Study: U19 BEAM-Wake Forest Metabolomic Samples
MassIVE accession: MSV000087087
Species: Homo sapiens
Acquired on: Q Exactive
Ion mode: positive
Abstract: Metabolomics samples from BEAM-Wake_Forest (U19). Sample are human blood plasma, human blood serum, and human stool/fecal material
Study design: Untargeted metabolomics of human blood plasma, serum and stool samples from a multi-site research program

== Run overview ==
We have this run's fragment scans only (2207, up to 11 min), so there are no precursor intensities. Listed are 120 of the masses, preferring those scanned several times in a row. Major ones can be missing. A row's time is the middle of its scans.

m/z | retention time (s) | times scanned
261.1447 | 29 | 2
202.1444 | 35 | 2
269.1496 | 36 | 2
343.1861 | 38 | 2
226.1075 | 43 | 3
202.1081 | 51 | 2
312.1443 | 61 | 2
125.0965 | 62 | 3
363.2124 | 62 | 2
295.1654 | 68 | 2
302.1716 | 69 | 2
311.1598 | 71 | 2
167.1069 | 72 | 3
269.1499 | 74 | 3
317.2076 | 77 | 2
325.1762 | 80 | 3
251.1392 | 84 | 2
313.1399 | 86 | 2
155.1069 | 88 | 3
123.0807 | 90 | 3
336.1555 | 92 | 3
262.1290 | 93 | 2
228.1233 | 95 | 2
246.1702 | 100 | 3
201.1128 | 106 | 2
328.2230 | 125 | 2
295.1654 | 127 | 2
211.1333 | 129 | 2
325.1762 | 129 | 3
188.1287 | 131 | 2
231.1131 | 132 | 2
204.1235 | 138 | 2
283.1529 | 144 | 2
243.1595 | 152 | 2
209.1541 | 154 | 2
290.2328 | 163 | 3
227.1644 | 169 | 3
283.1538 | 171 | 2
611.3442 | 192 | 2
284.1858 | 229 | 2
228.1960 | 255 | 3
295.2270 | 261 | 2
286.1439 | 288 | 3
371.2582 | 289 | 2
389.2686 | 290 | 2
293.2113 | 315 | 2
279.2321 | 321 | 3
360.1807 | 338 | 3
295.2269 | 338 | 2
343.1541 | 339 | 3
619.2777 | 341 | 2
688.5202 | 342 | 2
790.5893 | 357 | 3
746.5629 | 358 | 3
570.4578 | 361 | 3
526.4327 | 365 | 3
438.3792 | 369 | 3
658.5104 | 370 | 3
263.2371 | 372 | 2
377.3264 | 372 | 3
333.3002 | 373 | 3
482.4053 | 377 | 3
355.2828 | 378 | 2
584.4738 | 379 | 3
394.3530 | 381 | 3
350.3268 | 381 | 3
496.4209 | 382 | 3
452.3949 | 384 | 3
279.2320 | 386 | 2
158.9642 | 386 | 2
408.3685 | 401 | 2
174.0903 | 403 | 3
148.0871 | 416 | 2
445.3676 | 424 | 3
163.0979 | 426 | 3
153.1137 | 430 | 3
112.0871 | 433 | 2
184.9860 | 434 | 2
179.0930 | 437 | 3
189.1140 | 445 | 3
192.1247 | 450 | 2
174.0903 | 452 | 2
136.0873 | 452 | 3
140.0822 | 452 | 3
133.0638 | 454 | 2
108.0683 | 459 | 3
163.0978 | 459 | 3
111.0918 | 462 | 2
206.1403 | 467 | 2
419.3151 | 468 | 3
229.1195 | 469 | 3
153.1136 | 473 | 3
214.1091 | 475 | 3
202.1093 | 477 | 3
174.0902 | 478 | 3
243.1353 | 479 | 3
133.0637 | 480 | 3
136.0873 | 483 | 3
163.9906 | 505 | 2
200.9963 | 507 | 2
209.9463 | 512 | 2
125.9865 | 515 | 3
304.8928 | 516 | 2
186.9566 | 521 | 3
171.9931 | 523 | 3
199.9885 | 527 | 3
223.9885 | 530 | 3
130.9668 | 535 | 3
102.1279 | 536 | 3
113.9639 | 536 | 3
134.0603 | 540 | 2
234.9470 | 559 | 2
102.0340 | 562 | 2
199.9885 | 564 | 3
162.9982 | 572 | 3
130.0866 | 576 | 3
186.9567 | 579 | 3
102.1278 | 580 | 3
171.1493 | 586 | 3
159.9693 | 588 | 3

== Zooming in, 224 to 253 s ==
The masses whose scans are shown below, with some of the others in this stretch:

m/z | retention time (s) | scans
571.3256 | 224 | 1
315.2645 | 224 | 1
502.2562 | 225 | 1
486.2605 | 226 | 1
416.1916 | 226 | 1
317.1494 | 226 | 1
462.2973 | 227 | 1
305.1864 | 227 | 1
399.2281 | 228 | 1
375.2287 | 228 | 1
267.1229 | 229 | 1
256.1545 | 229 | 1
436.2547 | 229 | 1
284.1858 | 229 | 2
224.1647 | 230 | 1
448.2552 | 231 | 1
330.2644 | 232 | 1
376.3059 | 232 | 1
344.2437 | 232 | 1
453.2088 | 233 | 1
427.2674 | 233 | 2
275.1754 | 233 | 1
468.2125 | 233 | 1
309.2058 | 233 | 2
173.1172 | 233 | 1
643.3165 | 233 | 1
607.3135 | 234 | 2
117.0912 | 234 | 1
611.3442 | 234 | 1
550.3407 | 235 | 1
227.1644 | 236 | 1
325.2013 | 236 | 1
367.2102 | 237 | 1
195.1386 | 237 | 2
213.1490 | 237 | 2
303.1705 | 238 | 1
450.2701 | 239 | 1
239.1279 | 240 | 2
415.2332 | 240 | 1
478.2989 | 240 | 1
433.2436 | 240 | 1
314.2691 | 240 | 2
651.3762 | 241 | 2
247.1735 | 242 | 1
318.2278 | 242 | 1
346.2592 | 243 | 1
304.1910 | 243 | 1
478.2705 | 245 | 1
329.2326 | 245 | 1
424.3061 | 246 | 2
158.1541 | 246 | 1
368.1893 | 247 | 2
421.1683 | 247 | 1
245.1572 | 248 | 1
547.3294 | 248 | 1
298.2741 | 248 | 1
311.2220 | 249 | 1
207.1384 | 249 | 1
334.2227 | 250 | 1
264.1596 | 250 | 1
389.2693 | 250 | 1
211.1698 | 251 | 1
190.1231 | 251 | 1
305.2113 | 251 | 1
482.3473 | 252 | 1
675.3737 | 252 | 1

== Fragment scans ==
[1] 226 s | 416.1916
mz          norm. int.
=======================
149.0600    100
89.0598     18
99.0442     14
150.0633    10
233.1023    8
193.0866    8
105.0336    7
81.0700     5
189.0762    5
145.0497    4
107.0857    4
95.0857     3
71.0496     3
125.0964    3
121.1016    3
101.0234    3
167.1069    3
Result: Likely formula C19H26O9 ([M+NH4]+, ion C19H30NO9+). Class: Benzene and substituted derivatives.
Annotated peaks: 81.0700 = C6H9+; 89.0598 = C4H9O2+; 99.0442 = C5H7O2+; 105.0336 = C7H5O+; 145.0497 = C6H9O4+; 149.0600 = C9H9O2+; 189.0762 = C8H13O5+; 193.0866 = C11H13O3+; 233.1023 = C10H17O6+
Chance of each structure for C19H26O9 [M+NH4]+: O=C(CCC(=O)OCCOCCOC(=O)c1ccccc1)OCCOCCO (in silico): 0.21; not listed: 0.79

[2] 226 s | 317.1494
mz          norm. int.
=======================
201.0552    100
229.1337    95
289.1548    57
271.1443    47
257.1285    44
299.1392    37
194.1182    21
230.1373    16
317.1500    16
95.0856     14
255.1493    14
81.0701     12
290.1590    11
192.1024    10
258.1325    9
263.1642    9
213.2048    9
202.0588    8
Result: Likely formula C17H20N2O4 ([M+H]+, ion C17H21N2O4+).
Annotated peaks: 81.0701 = C6H9+; 95.0856 = C7H11+; 192.1024 = C11H14NO2+; 194.1182 = C11H16NO2+; 201.0552 = C12H9O3+; 229.1337 = C14H17N2O+ loss of C3H4O3; 255.1493 = C16H19N2O+ loss of CH2O3; 257.1285 = C15H17N2O2+ loss of C2H4O2; 271.1443 = C16H19N2O2+ loss of CH2O2; 289.1548 = C16H21N2O3+ loss of CO; 299.1392 = C17H19N2O3+ loss of H2O; 317.1500 = C17H21N2O4+ precursor

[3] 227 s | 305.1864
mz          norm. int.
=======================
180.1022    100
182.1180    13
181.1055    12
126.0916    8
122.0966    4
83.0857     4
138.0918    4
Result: The ion is best explained as C17H25N2O3+.
Annotated peaks: 122.0966 = C8H12N+; 126.0916 = C7H12NO+; 180.1022 = C10H14NO2+; 182.1180 = C10H16NO2+

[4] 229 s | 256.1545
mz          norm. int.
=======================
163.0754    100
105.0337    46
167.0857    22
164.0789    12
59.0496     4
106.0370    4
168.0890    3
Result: The ion is C13H22NO4+. Class: Benzene and substituted derivatives.
Annotated peaks: 105.0337 = C7H5O+; 163.0754 = C10H11O2+; 167.0857 = C13H11+

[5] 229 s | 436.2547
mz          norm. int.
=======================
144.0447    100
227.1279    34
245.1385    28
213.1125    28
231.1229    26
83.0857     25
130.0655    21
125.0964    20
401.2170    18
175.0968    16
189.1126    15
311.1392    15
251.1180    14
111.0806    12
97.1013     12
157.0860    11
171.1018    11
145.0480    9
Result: The ion is C20H38NO9+. Class: Glycerolipids.
Annotated peaks: 83.0857 = C6H11+; 97.1013 = C7H13+; 111.0806 = C7H11O+; 125.0964 = C8H13O+; 157.0860 = C8H13O3+; 171.1018 = C9H15O3+; 175.0968 = C8H15O4+; 189.1126 = C9H17O4+; 213.1125 = C11H17O4+; 227.1279 = C12H19O4+; 231.1229 = C11H19O5+; 245.1385 = C12H21O5+; 401.2170 = C20H33O8+ loss of H2O + NH3

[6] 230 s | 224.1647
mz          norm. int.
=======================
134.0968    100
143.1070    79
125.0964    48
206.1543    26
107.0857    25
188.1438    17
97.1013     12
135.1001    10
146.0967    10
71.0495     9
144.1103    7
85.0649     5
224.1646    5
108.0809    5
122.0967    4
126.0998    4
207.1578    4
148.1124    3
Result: The ion is C13H22NO2+.
Annotated peaks: 71.0495 = C4H7O+; 85.0649 = C5H9O+; 97.1013 = C7H13+; 107.0857 = C8H11+; 108.0809 = C7H10N+; 122.0967 = C8H12N+; 125.0964 = C8H13O+ loss of C5H9NO; 134.0968 = C9H12N+ loss of C4H10O2; 143.1070 = C8H15O2+ loss of C5H7N; 146.0967 = C10H12N+; 188.1438 = C13H18N+ loss of 2 H2O; 206.1543 = C13H20NO+ loss of H2O; 224.1646 = C13H22NO2+ precursor

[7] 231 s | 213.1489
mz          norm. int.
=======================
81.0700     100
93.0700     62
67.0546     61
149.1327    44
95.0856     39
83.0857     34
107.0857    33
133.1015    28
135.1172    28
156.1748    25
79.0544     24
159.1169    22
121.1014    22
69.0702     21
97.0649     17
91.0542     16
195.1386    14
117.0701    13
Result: The ion is C12H21O3+.
Annotated peaks: 67.0546 = C5H7+; 69.0702 = C5H9+; 79.0544 = C6H7+; 81.0700 = C6H9+; 83.0857 = C6H11+; 91.0542 = C7H7+; 93.0700 = C7H9+; 95.0856 = C7H11+; 97.0649 = C6H9O+; 107.0857 = C8H11+; 117.0701 = C9H9+; 121.1014 = C9H13+ loss of C3H8O3; 133.1015 = C10H13+; 135.1172 = C10H15+ loss of C2H6O3; 149.1327 = C11H17+ loss of CH2O2 + H2O; 159.1169 = C12H15+ loss of 3 H2O; 195.1386 = C12H19O2+ loss of H2O

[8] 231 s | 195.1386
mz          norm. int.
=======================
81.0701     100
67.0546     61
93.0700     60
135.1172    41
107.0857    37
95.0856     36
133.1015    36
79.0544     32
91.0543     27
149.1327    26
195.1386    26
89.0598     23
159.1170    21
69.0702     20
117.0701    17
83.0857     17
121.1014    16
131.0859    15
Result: The ion is C12H19O2+.
Annotated peaks: 67.0546 = C5H7+; 69.0702 = C5H9+; 79.0544 = C6H7+; 81.0701 = C6H9+; 83.0857 = C6H11+; 91.0543 = C7H7+; 93.0700 = C7H9+; 95.0856 = C7H11+; 107.0857 = C8H11+ loss of C4H8O2; 117.0701 = C9H9+; 121.1014 = C9H13+ loss of C3H6O2; 131.0859 = C10H11+; 133.1015 = C10H13+ loss of C2H6O2; 135.1172 = C10H15+ loss of C2H4O2; 149.1327 = C11H17+ loss of CH2O2; 159.1170 = C12H15+ loss of 2 H2O; 195.1386 = C12H19O2+ precursor

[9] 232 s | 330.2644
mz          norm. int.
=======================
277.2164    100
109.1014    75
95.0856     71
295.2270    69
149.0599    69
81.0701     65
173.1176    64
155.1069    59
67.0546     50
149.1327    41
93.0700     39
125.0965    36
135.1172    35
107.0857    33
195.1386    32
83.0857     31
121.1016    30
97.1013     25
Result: The ion is C18H36NO4+.
Annotated peaks: 67.0546 = C5H7+; 81.0701 = C6H9+; 83.0857 = C6H11+; 93.0700 = C7H9+; 95.0856 = C7H11+; 97.1013 = C7H13+; 107.0857 = C8H11+; 109.1014 = C8H13+; 121.1016 = C9H13+; 125.0965 = C8H13O+; 135.1172 = C10H15+; 149.0599 = C9H9O2+; 149.1327 = C11H17+; 155.1069 = C9H15O2+; 173.1176 = C9H17O3+; 277.2164 = C18H29O2+ loss of 2 H2O + NH3; 295.2270 = C18H31O3+ loss of H2O + NH3

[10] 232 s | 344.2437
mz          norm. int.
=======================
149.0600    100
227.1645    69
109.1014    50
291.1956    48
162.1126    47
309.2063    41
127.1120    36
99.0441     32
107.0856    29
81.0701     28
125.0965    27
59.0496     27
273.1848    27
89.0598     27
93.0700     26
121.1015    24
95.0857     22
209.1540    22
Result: The ion is C18H34NO5+.
Annotated peaks: 59.0496 = C3H7O+; 81.0701 = C6H9+; 93.0700 = C7H9+; 95.0857 = C7H11+; 99.0441 = C5H7O2+; 107.0856 = C8H11+; 109.1014 = C8H13+; 121.1015 = C9H13+; 125.0965 = C8H13O+; 127.1120 = C8H15O+; 149.0600 = C9H9O2+; 162.1126 = C7H16NO3+; 209.1540 = C13H21O2+; 227.1645 = C13H23O3+; 273.1848 = C18H25O2+; 291.1956 = C18H27O3+ loss of 2 H2O + NH3; 309.2063 = C18H29O4+ loss of H2O + NH3

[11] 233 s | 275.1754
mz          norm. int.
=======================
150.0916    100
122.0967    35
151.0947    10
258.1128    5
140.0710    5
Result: Ion formula probably C16H23N2O2+. A better scan would help confirm this.
Annotated peaks: 122.0967 = C8H12N+; 140.0710 = C7H10NO2+; 150.0916 = C9H12NO+

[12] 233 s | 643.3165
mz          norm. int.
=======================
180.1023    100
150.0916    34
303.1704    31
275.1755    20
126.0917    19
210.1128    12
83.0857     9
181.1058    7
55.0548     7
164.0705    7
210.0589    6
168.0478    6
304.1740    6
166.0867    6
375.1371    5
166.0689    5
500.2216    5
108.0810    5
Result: Likely formula C33H46N4O7S ([M+H]+, ion C33H47N4O7S+). Class: Tetrapyrroles and derivatives.
Annotated peaks: 55.0548 = C4H7+; 83.0857 = C6H11+; 108.0810 = C7H10N+; 126.0917 = C7H12NO+; 150.0916 = C9H12NO+; 164.0705 = C9H10NO2+; 166.0689 = C9H12NS+; 166.0867 = C9H12NO2+; 168.0478 = C8H10NOS+; 180.1023 = C10H14NO2+; 210.0589 = C10H12NO2S+; 210.1128 = C11H16NO3+; 275.1755 = C16H23N2O2+; 303.1704 = C17H23N2O3+; 375.1371 = C19H23N2O4S+; 500.2216 = C26H34N3O5S+

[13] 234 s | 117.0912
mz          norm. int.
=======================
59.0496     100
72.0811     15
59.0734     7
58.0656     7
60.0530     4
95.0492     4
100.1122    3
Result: The ion is C6H13O2+.
Annotated peaks: 59.0496 = C3H7O+ loss of C3H6O

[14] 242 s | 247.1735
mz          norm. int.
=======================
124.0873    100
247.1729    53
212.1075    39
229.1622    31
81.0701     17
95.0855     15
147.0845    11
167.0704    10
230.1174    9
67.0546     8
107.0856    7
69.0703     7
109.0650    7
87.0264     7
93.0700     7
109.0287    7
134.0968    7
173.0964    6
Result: Mass differences fit H2O to 229.1622. Small ions: 69.0703 C5H9+.

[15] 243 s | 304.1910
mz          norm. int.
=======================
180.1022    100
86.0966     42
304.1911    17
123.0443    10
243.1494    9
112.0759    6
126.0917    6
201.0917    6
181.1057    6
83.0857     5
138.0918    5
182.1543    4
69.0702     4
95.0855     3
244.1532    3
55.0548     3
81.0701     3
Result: The ion is C18H26NO3+.
Annotated peaks: 83.0857 = C6H11+; 86.0966 = C5H12N+; 112.0759 = C6H10NO+; 123.0443 = C7H7O2+; 126.0917 = C7H12NO+; 138.0918 = C8H12NO+; 180.1022 = C10H14NO2+; 182.1543 = C11H20NO+; 201.0917 = C13H13O2+; 304.1911 = C18H26NO3+ precursor

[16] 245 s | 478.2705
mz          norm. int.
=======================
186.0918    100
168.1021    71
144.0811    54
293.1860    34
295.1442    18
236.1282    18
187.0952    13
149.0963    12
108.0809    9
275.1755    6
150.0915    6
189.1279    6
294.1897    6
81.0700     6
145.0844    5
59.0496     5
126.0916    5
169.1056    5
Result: Likely formula C28H35N3O4 ([M+H]+, ion C28H36N3O4+).
Annotated peaks: 59.0496 = C3H7O+; 81.0700 = C6H9+; 108.0809 = C7H10N+; 126.0916 = C7H12NO+; 144.0811 = C10H10N+; 149.0963 = C10H13O+; 150.0915 = C9H12NO+; 168.1021 = C9H14NO2+; 186.0918 = C12H12NO+; 189.1279 = C13H17O+; 236.1282 = C13H18NO3+; 275.1755 = C16H23N2O2+; 293.1860 = C16H25N2O3+; 295.1442 = C18H19N2O2+

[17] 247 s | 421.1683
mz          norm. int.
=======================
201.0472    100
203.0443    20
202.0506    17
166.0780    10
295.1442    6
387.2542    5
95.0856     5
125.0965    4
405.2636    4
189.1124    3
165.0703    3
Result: Likely formula C25H25ClN2O2 ([M+H]+, ion C25H26ClN2O2+). Class: Benzene and substituted derivatives.
Annotated peaks: 95.0856 = C7H11+; 166.0780 = C13H10+•; 201.0472 = C13H10Cl+; 295.1442 = C18H19N2O2+
Chance of each structure for C25H25ClN2O2 [M+H]+: O=C(O)c1ccc(CN2CCN(C(c3ccccc3)c3ccc(Cl)cc3)CC2)cc1: 0.13; Clc1ccc(C(c2ccccc2)N2CCN(Cc3ccc4c(c3)OCO4)CC2)cc1 (in silico): 0.05; not listed: 0.82

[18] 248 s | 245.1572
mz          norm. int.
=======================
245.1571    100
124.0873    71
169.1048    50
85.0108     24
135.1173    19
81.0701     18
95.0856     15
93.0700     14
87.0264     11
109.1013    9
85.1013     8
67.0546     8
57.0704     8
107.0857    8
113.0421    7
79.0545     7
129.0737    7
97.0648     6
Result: Small ions: 109.1013 C8H13+, 97.0648 C6H9O+, 95.0856 C7H11+, 85.1013 C6H13+, 81.0701 C6H9+, 67.0546 C5H7+, 57.0704 C4H9+.

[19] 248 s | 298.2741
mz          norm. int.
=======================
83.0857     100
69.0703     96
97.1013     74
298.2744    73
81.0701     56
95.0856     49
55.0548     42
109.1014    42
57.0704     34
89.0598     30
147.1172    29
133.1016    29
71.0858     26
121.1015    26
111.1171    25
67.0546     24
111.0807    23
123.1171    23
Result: The ion is C18H36NO2+.
Annotated peaks: 55.0548 = C4H7+; 57.0704 = C4H9+; 67.0546 = C5H7+; 69.0703 = C5H9+; 71.0858 = C5H11+; 81.0701 = C6H9+; 83.0857 = C6H11+; 95.0856 = C7H11+; 97.1013 = C7H13+; 109.1014 = C8H13+; 111.0807 = C7H11O+; 111.1171 = C8H15+; 121.1015 = C9H13+; 123.1171 = C9H15+; 133.1016 = C10H13+; 147.1172 = C11H15+; 298.2744 = C18H36NO2+ precursor

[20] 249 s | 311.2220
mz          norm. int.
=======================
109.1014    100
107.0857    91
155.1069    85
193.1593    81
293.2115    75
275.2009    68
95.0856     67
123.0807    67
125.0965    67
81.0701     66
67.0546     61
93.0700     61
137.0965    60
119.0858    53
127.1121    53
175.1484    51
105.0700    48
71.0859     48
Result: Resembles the [M+H-H2O]+ spectrum of 8-hydroxy-8-(3-octyloxiran-2-yl)octanoic acid (CCCCCCCCC1OC1C(O)CCCCCCC(=O)O, m/z 297.2424); the precursor differs by +O -H2. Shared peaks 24, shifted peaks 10. That gives C18H31O4+. The link is tentative.
Annotated peaks: 67.0546 = C5H7+; 71.0859 = C5H11+; 81.0701 = C6H9+; 93.0700 = C7H9+; 95.0856 = C7H11+; 105.0700 = C8H9+; 107.0857 = C8H11+; 109.1014 = C8H13+; 119.0858 = C9H11+; 123.0807 = C8H11O+; 125.0965 = C8H13O+; 137.0965 = C9H13O+; 155.1069 = C9H15O2+; 275.2009 = C18H27O2+ loss of 2 H2O; 293.2115 = C18H29O3+ loss of H2O

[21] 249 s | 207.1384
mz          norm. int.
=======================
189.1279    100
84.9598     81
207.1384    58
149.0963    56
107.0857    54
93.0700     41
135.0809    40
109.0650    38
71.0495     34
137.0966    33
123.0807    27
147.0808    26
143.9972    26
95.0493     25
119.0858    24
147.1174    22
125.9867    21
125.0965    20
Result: The ion is C13H19O2+.
Annotated peaks: 71.0495 = C4H7O+; 93.0700 = C7H9+; 95.0493 = C6H7O+; 107.0857 = C8H11+; 109.0650 = C7H9O+ loss of C6H10O; 119.0858 = C9H11+ loss of C4H8O2; 123.0807 = C8H11O+ loss of C5H8O; 125.0965 = C8H13O+ loss of C5H6O; 135.0809 = C9H11O+ loss of C4H8O; 137.0966 = C9H13O+ loss of C4H6O; 147.0808 = C10H11O+ loss of C3H8O; 147.1174 = C11H15+ loss of C2H4O2; 149.0963 = C10H13O+ loss of C3H6O; 189.1279 = C13H17O+ loss of H2O; 207.1384 = C13H19O2+ precursor

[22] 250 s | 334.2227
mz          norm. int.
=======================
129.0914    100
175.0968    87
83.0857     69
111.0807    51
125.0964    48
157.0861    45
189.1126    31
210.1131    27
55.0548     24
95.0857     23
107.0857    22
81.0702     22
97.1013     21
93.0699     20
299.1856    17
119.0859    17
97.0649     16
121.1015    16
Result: Likely formula C16H28O6 ([M+NH4]+, ion C16H32NO6+).
Annotated peaks: 55.0548 = C4H7+; 81.0702 = C6H9+; 83.0857 = C6H11+; 93.0699 = C7H9+; 95.0857 = C7H11+; 97.0649 = C6H9O+; 97.1013 = C7H13+; 107.0857 = C8H11+; 111.0807 = C7H11O+; 119.0859 = C9H11+; 121.1015 = C9H13+; 125.0964 = C8H13O+; 129.0914 = C7H13O2+; 157.0861 = C8H13O3+; 175.0968 = C8H15O4+; 189.1126 = C9H17O4+; 299.1856 = C16H27O5+ loss of H2O + NH3

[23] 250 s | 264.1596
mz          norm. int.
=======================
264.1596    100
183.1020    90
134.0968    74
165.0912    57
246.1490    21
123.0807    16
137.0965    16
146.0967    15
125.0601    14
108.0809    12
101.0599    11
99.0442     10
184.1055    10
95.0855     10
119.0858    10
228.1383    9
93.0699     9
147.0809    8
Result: The ion is C15H22NO3+.
Annotated peaks: 93.0699 = C7H9+; 95.0855 = C7H11+; 99.0442 = C5H7O2+; 101.0599 = C5H9O2+; 108.0809 = C7H10N+; 119.0858 = C9H11+; 123.0807 = C8H11O+; 125.0601 = C7H9O2+; 134.0968 = C9H12N+; 137.0965 = C9H13O+; 146.0967 = C10H12N+; 147.0809 = C10H11O+; 165.0912 = C10H13O2+ loss of C5H9NO; 183.1020 = C10H15O3+ loss of C5H7N; 228.1383 = C15H18NO+ loss of 2 H2O; 246.1490 = C15H20NO2+ loss of H2O; 264.1596 = C15H22NO3+ precursor

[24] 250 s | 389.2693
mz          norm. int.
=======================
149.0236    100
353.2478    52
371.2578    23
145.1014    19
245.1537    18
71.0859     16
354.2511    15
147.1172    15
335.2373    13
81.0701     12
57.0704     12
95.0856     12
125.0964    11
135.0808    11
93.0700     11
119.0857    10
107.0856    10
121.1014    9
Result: The ion is C24H37O4+.
Annotated peaks: 57.0704 = C4H9+; 71.0859 = C5H11+; 81.0701 = C6H9+; 93.0700 = C7H9+; 95.0856 = C7H11+; 107.0856 = C8H11+; 119.0857 = C9H11+; 121.1014 = C9H13+; 125.0964 = C8H13O+; 135.0808 = C9H11O+; 145.1014 = C11H13+; 147.1172 = C11H15+; 149.0236 = C8H5O3+; 245.1537 = C16H21O2+; 335.2373 = C24H31O+ loss of 3 H2O; 353.2478 = C24H33O2+ loss of 2 H2O; 371.2578 = C24H35O3+ loss of H2O

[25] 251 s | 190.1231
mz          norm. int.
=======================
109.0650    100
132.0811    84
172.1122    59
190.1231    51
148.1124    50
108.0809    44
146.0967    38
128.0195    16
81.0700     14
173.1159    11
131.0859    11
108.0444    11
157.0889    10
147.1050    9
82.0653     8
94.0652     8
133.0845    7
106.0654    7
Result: Likely formula C12H15NO ([M+H]+, ion C12H16NO+).
Annotated peaks: 81.0700 = C6H9+; 82.0653 = C5H8N+; 94.0652 = C6H8N+ loss of C6H8O; 106.0654 = C7H8N+ loss of C5H8O; 108.0444 = C6H6NO+ loss of C6H10; 108.0809 = C7H10N+ loss of C5H6O; 109.0650 = C7H9O+ loss of C5H7N; 131.0859 = C10H11+ loss of C2H5NO; 132.0811 = C9H10N+ loss of C3H6O; 146.0967 = C10H12N+ loss of C2H4O; 148.1124 = C10H14N+ loss of C2H2O; 172.1122 = C12H14N+ loss of H2O; 190.1231 = C12H16NO+ precursor

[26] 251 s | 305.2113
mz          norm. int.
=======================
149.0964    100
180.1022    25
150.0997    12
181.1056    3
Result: Likely formula C19H28O3 ([M+H]+, ion C19H29O3+).
Annotated peaks: 149.0964 = C10H13O+
Chance of each structure for C19H28O3 [M+H]+: Cc1cc(C)c2c(c1C)OC(C)(CCCC(C)C(=O)O)CC2 (in silico): 0.15; not listed: 0.85

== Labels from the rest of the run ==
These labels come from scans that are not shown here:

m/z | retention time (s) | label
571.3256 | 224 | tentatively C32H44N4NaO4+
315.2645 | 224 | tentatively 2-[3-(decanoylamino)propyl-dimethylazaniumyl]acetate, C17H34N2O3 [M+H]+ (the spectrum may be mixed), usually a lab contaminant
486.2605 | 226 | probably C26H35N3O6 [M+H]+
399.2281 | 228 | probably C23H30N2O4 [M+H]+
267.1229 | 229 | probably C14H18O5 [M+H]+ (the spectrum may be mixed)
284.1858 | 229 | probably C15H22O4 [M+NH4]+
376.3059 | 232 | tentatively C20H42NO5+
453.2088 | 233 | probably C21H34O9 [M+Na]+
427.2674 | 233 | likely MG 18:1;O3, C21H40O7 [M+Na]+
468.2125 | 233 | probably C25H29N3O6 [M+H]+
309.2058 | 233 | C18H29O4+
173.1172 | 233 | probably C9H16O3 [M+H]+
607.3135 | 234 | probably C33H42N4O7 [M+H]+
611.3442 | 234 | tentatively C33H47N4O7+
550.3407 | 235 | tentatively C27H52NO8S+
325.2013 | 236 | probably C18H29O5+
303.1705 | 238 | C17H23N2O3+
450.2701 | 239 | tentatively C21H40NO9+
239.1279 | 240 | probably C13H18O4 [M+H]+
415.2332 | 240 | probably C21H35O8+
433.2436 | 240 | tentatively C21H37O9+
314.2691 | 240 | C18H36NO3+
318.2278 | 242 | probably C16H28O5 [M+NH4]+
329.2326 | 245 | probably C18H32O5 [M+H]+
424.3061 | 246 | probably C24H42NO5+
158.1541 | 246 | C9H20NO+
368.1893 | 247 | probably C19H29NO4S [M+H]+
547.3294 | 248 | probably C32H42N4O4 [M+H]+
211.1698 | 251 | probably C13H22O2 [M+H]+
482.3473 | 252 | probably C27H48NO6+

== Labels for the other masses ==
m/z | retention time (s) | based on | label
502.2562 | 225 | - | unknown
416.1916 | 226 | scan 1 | probably C19H26O9 [M+NH4]+
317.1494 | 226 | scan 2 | probably C17H20N2O4 [M+H]+
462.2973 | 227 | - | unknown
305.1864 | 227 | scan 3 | C17H25N2O3+
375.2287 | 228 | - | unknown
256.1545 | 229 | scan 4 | C13H22NO4+
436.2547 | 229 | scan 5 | C20H38NO9+
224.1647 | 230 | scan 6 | C13H22NO2+
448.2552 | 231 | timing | probably [M+NH4]+ of the molecule that gives 453.2088 (C21H34O9)
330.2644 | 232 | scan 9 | C18H36NO4+
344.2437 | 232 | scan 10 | C18H34NO5+
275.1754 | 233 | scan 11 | tentatively C16H23N2O2+
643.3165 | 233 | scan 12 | probably C33H46N4O7S [M+H]+
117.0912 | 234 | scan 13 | C6H13O2+
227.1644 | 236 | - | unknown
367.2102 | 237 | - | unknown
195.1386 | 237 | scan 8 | C12H19O2+
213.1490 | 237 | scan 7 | C12H21O3+
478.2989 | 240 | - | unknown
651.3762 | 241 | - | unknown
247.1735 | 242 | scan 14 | unknown
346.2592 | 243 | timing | probably [M+NH4]+ of the molecule that gives 329.2326 (C18H32O5)
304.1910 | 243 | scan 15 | C18H26NO3+
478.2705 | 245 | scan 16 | probably C28H35N3O4 [M+H]+
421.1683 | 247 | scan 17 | probably C25H25ClN2O2 [M+H]+
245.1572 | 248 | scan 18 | unknown
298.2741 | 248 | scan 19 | C18H36NO2+
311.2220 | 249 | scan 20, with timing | probably [M+H-H2O]+ of the molecule that gives 329.2326 (C18H32O5)
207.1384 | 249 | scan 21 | C13H19O2+
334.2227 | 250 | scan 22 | probably C16H28O6 [M+NH4]+
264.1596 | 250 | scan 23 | C15H22NO3+
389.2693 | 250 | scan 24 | C24H37O4+
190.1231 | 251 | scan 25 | probably C12H15NO [M+H]+
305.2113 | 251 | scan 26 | probably C19H28O3 [M+H]+
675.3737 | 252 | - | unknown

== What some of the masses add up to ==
- At 233 s, 2 masses probably come from one molecule, C21H34O9: 453.2088 [M+Na]+ and 448.2552 [M+NH4]+.
- At 245 s, 3 masses probably come from one molecule, C18H32O5: 329.2326 [M+H]+, 346.2592 [M+NH4]+ and 311.2220 [M+H-H2O]+.